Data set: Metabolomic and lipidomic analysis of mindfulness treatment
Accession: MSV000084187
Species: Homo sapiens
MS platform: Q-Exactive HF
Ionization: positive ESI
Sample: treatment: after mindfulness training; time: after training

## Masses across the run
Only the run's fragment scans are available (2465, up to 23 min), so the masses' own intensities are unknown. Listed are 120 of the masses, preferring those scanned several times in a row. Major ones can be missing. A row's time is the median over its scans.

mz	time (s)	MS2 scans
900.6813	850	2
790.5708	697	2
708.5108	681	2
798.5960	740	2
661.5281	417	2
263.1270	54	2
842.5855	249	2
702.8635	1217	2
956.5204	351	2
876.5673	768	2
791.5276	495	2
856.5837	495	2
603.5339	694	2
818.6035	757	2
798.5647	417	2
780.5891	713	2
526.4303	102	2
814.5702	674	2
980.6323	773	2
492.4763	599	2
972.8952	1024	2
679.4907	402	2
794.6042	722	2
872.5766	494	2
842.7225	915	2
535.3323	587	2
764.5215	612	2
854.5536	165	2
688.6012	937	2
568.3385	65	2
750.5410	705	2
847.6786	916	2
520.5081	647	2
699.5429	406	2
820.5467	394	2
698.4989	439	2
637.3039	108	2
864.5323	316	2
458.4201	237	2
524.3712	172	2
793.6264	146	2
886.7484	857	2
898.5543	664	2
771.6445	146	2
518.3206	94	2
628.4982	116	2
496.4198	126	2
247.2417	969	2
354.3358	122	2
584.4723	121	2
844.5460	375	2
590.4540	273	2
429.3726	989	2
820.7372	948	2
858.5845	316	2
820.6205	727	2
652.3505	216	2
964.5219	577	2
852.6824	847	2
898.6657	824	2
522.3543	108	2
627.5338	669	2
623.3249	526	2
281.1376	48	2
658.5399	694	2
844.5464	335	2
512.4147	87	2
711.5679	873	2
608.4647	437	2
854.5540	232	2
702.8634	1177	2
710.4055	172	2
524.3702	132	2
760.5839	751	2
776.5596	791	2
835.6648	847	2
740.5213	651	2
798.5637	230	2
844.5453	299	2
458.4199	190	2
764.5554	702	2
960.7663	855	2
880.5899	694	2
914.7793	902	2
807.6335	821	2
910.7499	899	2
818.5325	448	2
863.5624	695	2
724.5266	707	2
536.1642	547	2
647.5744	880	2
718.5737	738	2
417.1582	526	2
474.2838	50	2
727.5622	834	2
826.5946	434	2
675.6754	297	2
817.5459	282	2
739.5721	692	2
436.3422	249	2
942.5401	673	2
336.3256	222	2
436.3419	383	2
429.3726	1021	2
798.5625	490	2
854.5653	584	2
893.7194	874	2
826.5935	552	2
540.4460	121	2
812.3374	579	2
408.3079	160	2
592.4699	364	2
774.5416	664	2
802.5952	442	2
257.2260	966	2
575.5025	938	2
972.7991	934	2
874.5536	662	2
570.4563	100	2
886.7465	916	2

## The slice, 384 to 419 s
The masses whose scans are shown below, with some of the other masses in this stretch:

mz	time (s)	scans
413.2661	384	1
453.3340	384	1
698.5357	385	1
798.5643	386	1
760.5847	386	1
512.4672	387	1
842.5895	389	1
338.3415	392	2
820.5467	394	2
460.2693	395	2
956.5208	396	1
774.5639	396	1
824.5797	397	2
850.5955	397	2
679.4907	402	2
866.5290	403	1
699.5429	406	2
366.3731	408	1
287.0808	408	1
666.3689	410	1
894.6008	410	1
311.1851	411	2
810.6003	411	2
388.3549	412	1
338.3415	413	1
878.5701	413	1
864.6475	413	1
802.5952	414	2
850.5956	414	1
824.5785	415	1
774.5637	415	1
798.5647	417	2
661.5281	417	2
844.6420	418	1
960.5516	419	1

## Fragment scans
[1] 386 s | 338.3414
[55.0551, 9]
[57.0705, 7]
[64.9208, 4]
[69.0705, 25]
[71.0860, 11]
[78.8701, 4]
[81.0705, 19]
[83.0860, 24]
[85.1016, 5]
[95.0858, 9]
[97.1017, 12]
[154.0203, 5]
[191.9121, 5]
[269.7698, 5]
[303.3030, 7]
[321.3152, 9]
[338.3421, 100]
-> Composition C22H44NO+; not identified further. Confidence 1.00.
Peaks:
- 55.0551 C4H7+
- 57.0705 C4H9+
- 69.0705 C5H9+
- 71.0860 C5H11+
- 81.0705 C6H9+
- 83.0860 C6H11+
- 85.1016 C6H13+
- 95.0858 C7H11+
- 97.1017 C7H13+
- 321.3152 C22H41O+
- 338.3421 C22H44NO+ (precursor)

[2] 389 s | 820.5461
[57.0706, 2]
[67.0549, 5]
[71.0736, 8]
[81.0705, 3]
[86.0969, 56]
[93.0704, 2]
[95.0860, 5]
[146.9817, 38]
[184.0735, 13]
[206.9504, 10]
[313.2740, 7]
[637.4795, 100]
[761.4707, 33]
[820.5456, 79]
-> Ion C44H80NNaO9P+, likely [M+Na]+ of C44H80NO9P; structure open. Confidence 0.75.
Peaks:
- 67.0549 C5H7+
- 86.0969 C5H12N+
- 95.0860 C7H11+
- 146.9817 C2H5NaO4P+
- 313.2740 C19H37O3+
- 820.5456 C44H80NNaO9P+ (precursor)

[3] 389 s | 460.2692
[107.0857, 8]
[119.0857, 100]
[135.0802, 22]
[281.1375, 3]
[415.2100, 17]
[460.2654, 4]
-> By mass alone: 119.0857 C9H11+, 107.0857 C8H11+. No confident formula. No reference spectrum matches.

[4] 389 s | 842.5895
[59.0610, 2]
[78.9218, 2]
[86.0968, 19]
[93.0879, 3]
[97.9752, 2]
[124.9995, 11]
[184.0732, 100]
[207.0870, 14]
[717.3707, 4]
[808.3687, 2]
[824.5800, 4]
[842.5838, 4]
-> A weak lead: PC 38:4;O2, C46H84NO10P, [M+H]+. Confidence 0.65.
Peaks:
- 86.0968 C5H12N+
- 124.9995 C2H6O4P+
- 184.0732 C5H15NO4P+
- 207.0870 C8H15O6+
- 824.5800 C46H83NO9P+
- 842.5838 C46H85NO10P+ (precursor)

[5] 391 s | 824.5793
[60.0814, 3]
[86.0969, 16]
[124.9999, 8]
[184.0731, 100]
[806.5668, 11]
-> [M+H]+ of PC 38:5;O, C46H82NO9P. Confidence 0.94.
Peaks:
- 86.0969 C5H12N+
- 124.9999 C2H6O4P+
- 184.0731 C5H15NO4P+

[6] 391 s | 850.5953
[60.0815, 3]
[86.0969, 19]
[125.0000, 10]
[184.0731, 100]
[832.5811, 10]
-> Ion C48H85NO9P+, likely [M+H]+ of C48H84NO9P; structure open. Confidence 0.89. Class: Glycerophospholipids.
Peaks:
- 86.0969 C5H12N+
- 125.0000 C2H6O4P+
- 184.0731 C5H15NO4P+

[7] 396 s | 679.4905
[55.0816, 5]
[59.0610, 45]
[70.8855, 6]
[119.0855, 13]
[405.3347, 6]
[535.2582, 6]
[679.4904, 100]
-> By mass alone: 119.0855 C9H11+, 59.0610 C2H7N2+. No confident formula. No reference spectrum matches.

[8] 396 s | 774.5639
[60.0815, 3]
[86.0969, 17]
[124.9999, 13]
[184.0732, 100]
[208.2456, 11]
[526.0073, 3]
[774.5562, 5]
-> Composition C42H81NO9P+; not identified further. Confidence 0.95. Class: Glycerophospholipids.
Peaks:
- 86.0969 C5H12N+
- 124.9999 C2H6O4P+
- 184.0732 C5H15NO4P+

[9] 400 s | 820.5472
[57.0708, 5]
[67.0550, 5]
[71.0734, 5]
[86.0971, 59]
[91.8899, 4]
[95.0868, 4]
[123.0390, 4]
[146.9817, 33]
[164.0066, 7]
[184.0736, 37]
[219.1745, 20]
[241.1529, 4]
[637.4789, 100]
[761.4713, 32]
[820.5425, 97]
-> By mass alone: 86.0971 C5H12N+, 67.0550 C5H7+. No confident formula. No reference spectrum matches. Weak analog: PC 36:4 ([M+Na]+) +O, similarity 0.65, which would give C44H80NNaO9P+.

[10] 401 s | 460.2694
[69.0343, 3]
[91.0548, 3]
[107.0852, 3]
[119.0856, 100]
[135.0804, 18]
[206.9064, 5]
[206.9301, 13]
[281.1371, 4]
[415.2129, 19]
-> Mass differences fit C2H7N to 415.2129. Ranked ion formulas (unconfirmed): C26H38NO6+, score 0.71. If C26H38NO6+: assigned product ions: 415.2129 C24H31O6+, 135.0804 C9H11O+, 119.0856 C9H11+. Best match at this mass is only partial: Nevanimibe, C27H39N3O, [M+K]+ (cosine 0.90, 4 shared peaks).

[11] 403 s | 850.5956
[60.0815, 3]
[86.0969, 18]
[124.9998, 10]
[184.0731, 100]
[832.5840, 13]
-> Ion C48H85NO9P+, likely [M+H]+ of C48H84NO9P; structure open. Confidence 0.88. Class: Glycerophospholipids.
Peaks:
- 86.0969 C5H12N+
- 124.9998 C2H6O4P+
- 184.0731 C5H15NO4P+
- 832.5840 C48H83NO8P+

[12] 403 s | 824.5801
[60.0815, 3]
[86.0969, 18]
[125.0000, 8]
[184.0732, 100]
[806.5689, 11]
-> [M+H]+ of PC 38:5;O, C46H82NO9P. Confidence 0.94.
Peaks:
- 86.0969 C5H12N+
- 125.0000 C2H6O4P+
- 184.0732 C5H15NO4P+
- 806.5689 C46H81NO8P+

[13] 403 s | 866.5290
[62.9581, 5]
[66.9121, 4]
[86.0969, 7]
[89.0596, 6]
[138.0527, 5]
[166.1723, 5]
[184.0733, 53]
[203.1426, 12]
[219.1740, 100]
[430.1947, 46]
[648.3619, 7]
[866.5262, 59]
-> By mass alone: 89.0596 C4H9O2+, 86.0969 C5H12N+. No confident formula. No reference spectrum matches.

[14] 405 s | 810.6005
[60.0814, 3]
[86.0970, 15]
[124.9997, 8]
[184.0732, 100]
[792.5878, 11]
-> Lipid: PC 38:4 (C46H84NO8P, [M+H]+). Only the total of carbons and double bonds is known.
Peaks:
- 86.0970 C5H12N+
- 124.9997 C2H6O4P+
- 184.0732 C5H15NO4P+

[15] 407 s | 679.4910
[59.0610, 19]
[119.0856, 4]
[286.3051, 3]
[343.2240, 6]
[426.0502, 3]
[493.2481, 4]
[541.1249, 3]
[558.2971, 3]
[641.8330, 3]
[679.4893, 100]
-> By mass alone: 119.0856 C9H11+, 59.0610 C2H7N2+. No confident formula. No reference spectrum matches.

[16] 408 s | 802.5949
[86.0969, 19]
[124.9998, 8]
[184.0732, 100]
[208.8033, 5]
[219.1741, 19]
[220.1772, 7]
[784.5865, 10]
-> Likely the lipid PC 36:2;O (C44H84NO9P, [M+H]+). Confidence 0.82.
Peaks:
- 86.0969 C5H12N+
- 124.9998 C2H6O4P+
- 184.0732 C5H15NO4P+
- 219.1741 C15H23O+
- 784.5865 C44H83NO8P+

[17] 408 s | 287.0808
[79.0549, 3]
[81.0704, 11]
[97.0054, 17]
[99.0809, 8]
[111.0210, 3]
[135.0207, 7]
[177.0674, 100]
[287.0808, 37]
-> [M+H]+ of C9H20O6P2; a weak lead is CCC1(COP(C)(=O)OC)COP(C)(=O)OC1 or something close to it. Confidence 0.53. Class: Organooxygen compounds.
Structure candidates for C9H20O6P2 [M+H]+, most likely first:
- CCC1(COP(C)(=O)OC)COP(C)(=O)OC1 (0.48)
- something else (0.52)
Peaks:
- 81.0704 C6H9+
- 97.0054 CH6O3P+
- 99.0809 C6H11O+
- 135.0207 C4H8O3P+
- 177.0674 C7H14O3P+
- 287.0808 C9H21O6P2+ (precursor)

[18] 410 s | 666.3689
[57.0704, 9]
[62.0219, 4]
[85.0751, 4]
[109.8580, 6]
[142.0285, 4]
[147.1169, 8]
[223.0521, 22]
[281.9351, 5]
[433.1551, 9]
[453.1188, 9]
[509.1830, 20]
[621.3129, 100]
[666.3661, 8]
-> Mass differences fit C2H7N to 621.3129. By mass alone: 147.1169 C11H15+, 57.0704 C4H9+. No confident formula. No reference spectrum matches.

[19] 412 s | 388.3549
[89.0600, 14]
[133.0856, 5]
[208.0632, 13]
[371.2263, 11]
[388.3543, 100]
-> Best ion formula, uncertain: C24H47NNaO+. Another ion of the same compound would help confirm this.

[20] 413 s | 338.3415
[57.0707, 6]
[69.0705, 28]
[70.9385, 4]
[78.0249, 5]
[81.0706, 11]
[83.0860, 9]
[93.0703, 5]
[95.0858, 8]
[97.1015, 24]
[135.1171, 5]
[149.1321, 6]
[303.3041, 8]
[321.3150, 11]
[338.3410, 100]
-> Composition C22H44NO+; not identified further. Confidence 1.00. Class: Fatty Acyls.
Peaks:
- 57.0707 C4H9+
- 69.0705 C5H9+
- 81.0706 C6H9+
- 83.0860 C6H11+
- 93.0703 C7H9+
- 95.0858 C7H11+
- 97.1015 C7H13+
- 135.1171 C10H15+
- 149.1321 C11H17+
- 321.3150 C22H41O+
- 338.3410 C22H44NO+ (precursor)

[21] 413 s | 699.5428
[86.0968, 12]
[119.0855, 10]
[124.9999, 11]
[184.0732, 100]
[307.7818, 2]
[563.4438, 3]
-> sphingomyelin; SM 34:3;O2; C39H75N2O6P; [M+H]+. Only the total of carbons and double bonds is known.
Peaks:
- 86.0968 C5H12N+
- 119.0855 C9H11+
- 124.9999 C2H6O4P+
- 184.0732 C5H15NO4P+

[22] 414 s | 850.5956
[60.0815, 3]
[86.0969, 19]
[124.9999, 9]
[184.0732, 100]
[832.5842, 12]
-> Ion C48H85NO9P+, likely [M+H]+ of C48H84NO9P; structure open. Confidence 0.89. Class: Glycerophospholipids.
Peaks:
- 86.0969 C5H12N+
- 124.9999 C2H6O4P+
- 184.0732 C5H15NO4P+
- 832.5842 C48H83NO8P+

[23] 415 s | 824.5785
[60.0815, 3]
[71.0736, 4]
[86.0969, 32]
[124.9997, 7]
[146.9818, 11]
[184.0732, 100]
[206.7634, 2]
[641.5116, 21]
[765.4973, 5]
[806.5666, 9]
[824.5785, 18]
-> Comes out with scan 16, and the two masses fit one molecule, C44H84NO9P, as [M+H]+ there and [M+Na]+ here. The ion is then C44H84NNaO9P+.
Peaks:
- 86.0969 C5H12N+
- 146.9818 C2H5NaO4P+
- 806.5666 C44H82NNaO8P+
- 824.5785 C44H84NNaO9P+ (precursor)

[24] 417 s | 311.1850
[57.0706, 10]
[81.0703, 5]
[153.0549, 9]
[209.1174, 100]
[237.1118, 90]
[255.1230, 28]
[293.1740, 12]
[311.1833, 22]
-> Ion C17H27O5+, likely [M+H]+ of C17H26O5; structure open. Confidence 0.83.
Peaks:
- 57.0706 C4H9+
- 81.0703 C6H9+
- 153.0549 C8H9O3+
- 209.1174 C12H17O3+
- 237.1118 C13H17O4+
- 255.1230 C13H19O5+
- 311.1833 C17H27O5+ (precursor)

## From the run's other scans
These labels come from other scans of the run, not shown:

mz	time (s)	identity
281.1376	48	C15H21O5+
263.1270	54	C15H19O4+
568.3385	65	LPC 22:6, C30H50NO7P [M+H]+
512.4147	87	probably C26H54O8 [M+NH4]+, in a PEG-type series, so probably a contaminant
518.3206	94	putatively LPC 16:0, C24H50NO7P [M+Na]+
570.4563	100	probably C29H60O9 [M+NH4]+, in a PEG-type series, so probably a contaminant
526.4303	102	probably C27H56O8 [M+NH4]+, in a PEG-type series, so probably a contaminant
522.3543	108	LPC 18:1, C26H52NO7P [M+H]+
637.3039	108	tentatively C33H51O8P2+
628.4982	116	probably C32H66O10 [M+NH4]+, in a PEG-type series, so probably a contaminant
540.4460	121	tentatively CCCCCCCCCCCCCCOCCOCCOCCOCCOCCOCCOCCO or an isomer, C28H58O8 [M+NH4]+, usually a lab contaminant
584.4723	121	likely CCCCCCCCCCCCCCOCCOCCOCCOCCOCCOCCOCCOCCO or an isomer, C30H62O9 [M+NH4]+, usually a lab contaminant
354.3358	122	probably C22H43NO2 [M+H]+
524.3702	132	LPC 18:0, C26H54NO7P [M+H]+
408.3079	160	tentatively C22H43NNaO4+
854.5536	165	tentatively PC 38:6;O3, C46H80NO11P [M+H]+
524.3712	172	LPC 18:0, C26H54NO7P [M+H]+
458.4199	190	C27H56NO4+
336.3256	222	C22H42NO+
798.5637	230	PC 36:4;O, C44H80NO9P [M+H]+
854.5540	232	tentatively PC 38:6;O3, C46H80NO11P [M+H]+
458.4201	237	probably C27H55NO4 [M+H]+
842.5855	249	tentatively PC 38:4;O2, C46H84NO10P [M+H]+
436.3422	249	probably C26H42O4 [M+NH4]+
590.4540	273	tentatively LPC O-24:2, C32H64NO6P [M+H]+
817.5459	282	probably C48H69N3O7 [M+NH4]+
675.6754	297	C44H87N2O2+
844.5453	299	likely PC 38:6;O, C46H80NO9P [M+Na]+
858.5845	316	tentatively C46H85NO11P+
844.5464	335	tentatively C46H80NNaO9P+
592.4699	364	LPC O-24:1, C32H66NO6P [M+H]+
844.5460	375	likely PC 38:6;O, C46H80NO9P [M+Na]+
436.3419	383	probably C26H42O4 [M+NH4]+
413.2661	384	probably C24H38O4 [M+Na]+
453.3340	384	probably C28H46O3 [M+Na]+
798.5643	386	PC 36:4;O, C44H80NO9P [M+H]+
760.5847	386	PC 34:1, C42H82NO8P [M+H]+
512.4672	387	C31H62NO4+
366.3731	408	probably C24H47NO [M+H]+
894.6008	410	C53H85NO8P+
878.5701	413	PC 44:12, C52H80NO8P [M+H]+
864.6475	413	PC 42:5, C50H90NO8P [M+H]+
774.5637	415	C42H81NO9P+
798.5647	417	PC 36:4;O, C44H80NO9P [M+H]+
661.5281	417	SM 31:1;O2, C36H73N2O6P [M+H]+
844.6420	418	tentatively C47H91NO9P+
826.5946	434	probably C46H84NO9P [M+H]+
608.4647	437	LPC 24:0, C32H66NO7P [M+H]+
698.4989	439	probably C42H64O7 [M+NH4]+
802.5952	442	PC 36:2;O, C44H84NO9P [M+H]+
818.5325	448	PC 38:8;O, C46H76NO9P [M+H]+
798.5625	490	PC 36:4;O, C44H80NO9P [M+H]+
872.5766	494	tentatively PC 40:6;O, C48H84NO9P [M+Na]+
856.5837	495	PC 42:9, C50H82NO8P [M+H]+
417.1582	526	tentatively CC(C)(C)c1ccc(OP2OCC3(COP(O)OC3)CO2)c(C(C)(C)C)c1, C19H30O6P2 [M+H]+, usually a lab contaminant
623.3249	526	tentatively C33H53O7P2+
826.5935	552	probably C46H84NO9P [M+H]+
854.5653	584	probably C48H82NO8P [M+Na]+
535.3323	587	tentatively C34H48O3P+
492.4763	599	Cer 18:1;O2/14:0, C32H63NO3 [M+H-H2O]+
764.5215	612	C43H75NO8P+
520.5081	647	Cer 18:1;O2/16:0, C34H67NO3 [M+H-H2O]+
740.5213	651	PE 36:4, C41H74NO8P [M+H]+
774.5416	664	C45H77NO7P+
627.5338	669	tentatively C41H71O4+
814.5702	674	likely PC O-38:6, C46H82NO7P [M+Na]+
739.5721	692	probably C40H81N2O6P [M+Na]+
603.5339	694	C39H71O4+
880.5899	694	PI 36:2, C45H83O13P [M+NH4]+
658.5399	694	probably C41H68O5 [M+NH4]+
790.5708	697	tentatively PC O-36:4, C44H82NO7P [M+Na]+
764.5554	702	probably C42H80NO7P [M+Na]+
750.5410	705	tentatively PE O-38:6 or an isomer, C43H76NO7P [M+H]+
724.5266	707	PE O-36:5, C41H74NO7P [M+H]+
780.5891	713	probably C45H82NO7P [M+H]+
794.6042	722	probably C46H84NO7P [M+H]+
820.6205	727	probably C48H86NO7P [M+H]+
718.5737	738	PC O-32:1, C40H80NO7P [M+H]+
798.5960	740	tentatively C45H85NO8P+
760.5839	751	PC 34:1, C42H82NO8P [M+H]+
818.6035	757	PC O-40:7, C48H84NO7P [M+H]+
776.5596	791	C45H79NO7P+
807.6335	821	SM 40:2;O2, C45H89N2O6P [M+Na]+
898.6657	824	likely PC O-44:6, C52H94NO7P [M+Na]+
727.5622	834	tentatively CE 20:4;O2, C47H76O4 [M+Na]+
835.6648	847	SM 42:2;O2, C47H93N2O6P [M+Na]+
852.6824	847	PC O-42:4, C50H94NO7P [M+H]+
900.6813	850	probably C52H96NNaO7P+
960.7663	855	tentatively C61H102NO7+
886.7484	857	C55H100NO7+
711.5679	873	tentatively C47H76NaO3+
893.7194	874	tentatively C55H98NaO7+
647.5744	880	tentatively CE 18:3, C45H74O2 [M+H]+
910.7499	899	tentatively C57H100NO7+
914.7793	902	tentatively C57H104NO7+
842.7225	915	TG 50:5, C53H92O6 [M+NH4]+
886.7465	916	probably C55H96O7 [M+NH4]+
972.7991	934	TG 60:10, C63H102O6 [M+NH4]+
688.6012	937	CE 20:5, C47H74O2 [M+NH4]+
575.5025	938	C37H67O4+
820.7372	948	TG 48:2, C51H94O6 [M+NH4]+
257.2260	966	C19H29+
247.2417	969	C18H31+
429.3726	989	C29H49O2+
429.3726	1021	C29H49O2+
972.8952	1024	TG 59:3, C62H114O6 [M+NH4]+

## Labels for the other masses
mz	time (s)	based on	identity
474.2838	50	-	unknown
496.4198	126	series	likely a PEG-type polymer or detergent, in a series with steps of C2H4O
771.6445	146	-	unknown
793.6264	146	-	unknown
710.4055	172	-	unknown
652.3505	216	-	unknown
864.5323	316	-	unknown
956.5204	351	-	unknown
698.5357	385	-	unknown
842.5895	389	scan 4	tentatively PC 38:4;O2, C46H84NO10P [M+H]+
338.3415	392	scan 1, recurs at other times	C22H44NO+ (perhaps background, or a peak's tail)
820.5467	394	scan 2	probably C44H80NO9P [M+Na]+
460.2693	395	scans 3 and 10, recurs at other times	unknown (perhaps background, or a peak's tail)
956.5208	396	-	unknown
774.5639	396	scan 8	C42H81NO9P+
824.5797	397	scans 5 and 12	PC 38:5;O, C46H82NO9P [M+H]+
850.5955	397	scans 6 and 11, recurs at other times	probably C48H84NO9P [M+H]+ (perhaps background, or a peak's tail)
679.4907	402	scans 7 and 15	unknown
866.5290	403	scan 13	unknown
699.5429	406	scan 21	SM 34:3;O2, C39H75N2O6P [M+H]+
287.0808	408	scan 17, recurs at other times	tentatively CCC1(COP(C)(=O)OC)COP(C)(=O)OC1 or an isomer, C9H20O6P2 [M+H]+, usually a lab contaminant (perhaps background, or a peak's tail)
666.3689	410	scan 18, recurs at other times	unknown (perhaps background, or a peak's tail)
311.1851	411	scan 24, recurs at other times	probably C17H26O5 [M+H]+ (perhaps background, or a peak's tail)
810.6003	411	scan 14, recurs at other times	PC 38:4, C46H84NO8P [M+H]+ (perhaps background, or a peak's tail)
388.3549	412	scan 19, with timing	probably [M+Na]+ of the molecule that gives 366.3731 (C24H47NO)
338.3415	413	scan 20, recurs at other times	C22H44NO+ (perhaps background, or a peak's tail)
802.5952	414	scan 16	likely PC 36:2;O, C44H84NO9P [M+H]+
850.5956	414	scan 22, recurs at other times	probably C48H84NO9P [M+H]+ (perhaps background, or a peak's tail)
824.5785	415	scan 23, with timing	probably [M+Na]+ of the molecule that gives 802.5952 (likely PC 36:2;O)
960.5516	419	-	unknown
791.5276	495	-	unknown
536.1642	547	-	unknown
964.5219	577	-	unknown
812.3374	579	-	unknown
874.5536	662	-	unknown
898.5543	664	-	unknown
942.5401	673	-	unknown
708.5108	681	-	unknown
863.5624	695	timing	probably [M+H]+ of the molecule that gives 880.5899 (PI 36:2)
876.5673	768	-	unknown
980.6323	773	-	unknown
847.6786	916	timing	probably [M+Na]+ of the molecule that gives 842.7225 (TG 50:5)
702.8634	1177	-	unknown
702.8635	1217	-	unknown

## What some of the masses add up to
- At 408 s, 2 masses probably come from one molecule, C24H47NO: 366.3731 [M+H]+ and 388.3549 [M+Na]+.
- At 414 s, 2 masses probably come from one molecule, likely PC 36:2;O (C44H84NO9P): 802.5952 [M+H]+ and 824.5785 [M+Na]+.
- At 694 s, 2 masses probably come from one molecule, PI 36:2 (C45H83O13P): 880.5899 [M+NH4]+ and 863.5624 [M+H]+.
- At 915 s, 2 masses probably come from one molecule, TG 50:5 (C53H92O6): 842.7225 [M+NH4]+ and 847.6786 [M+Na]+.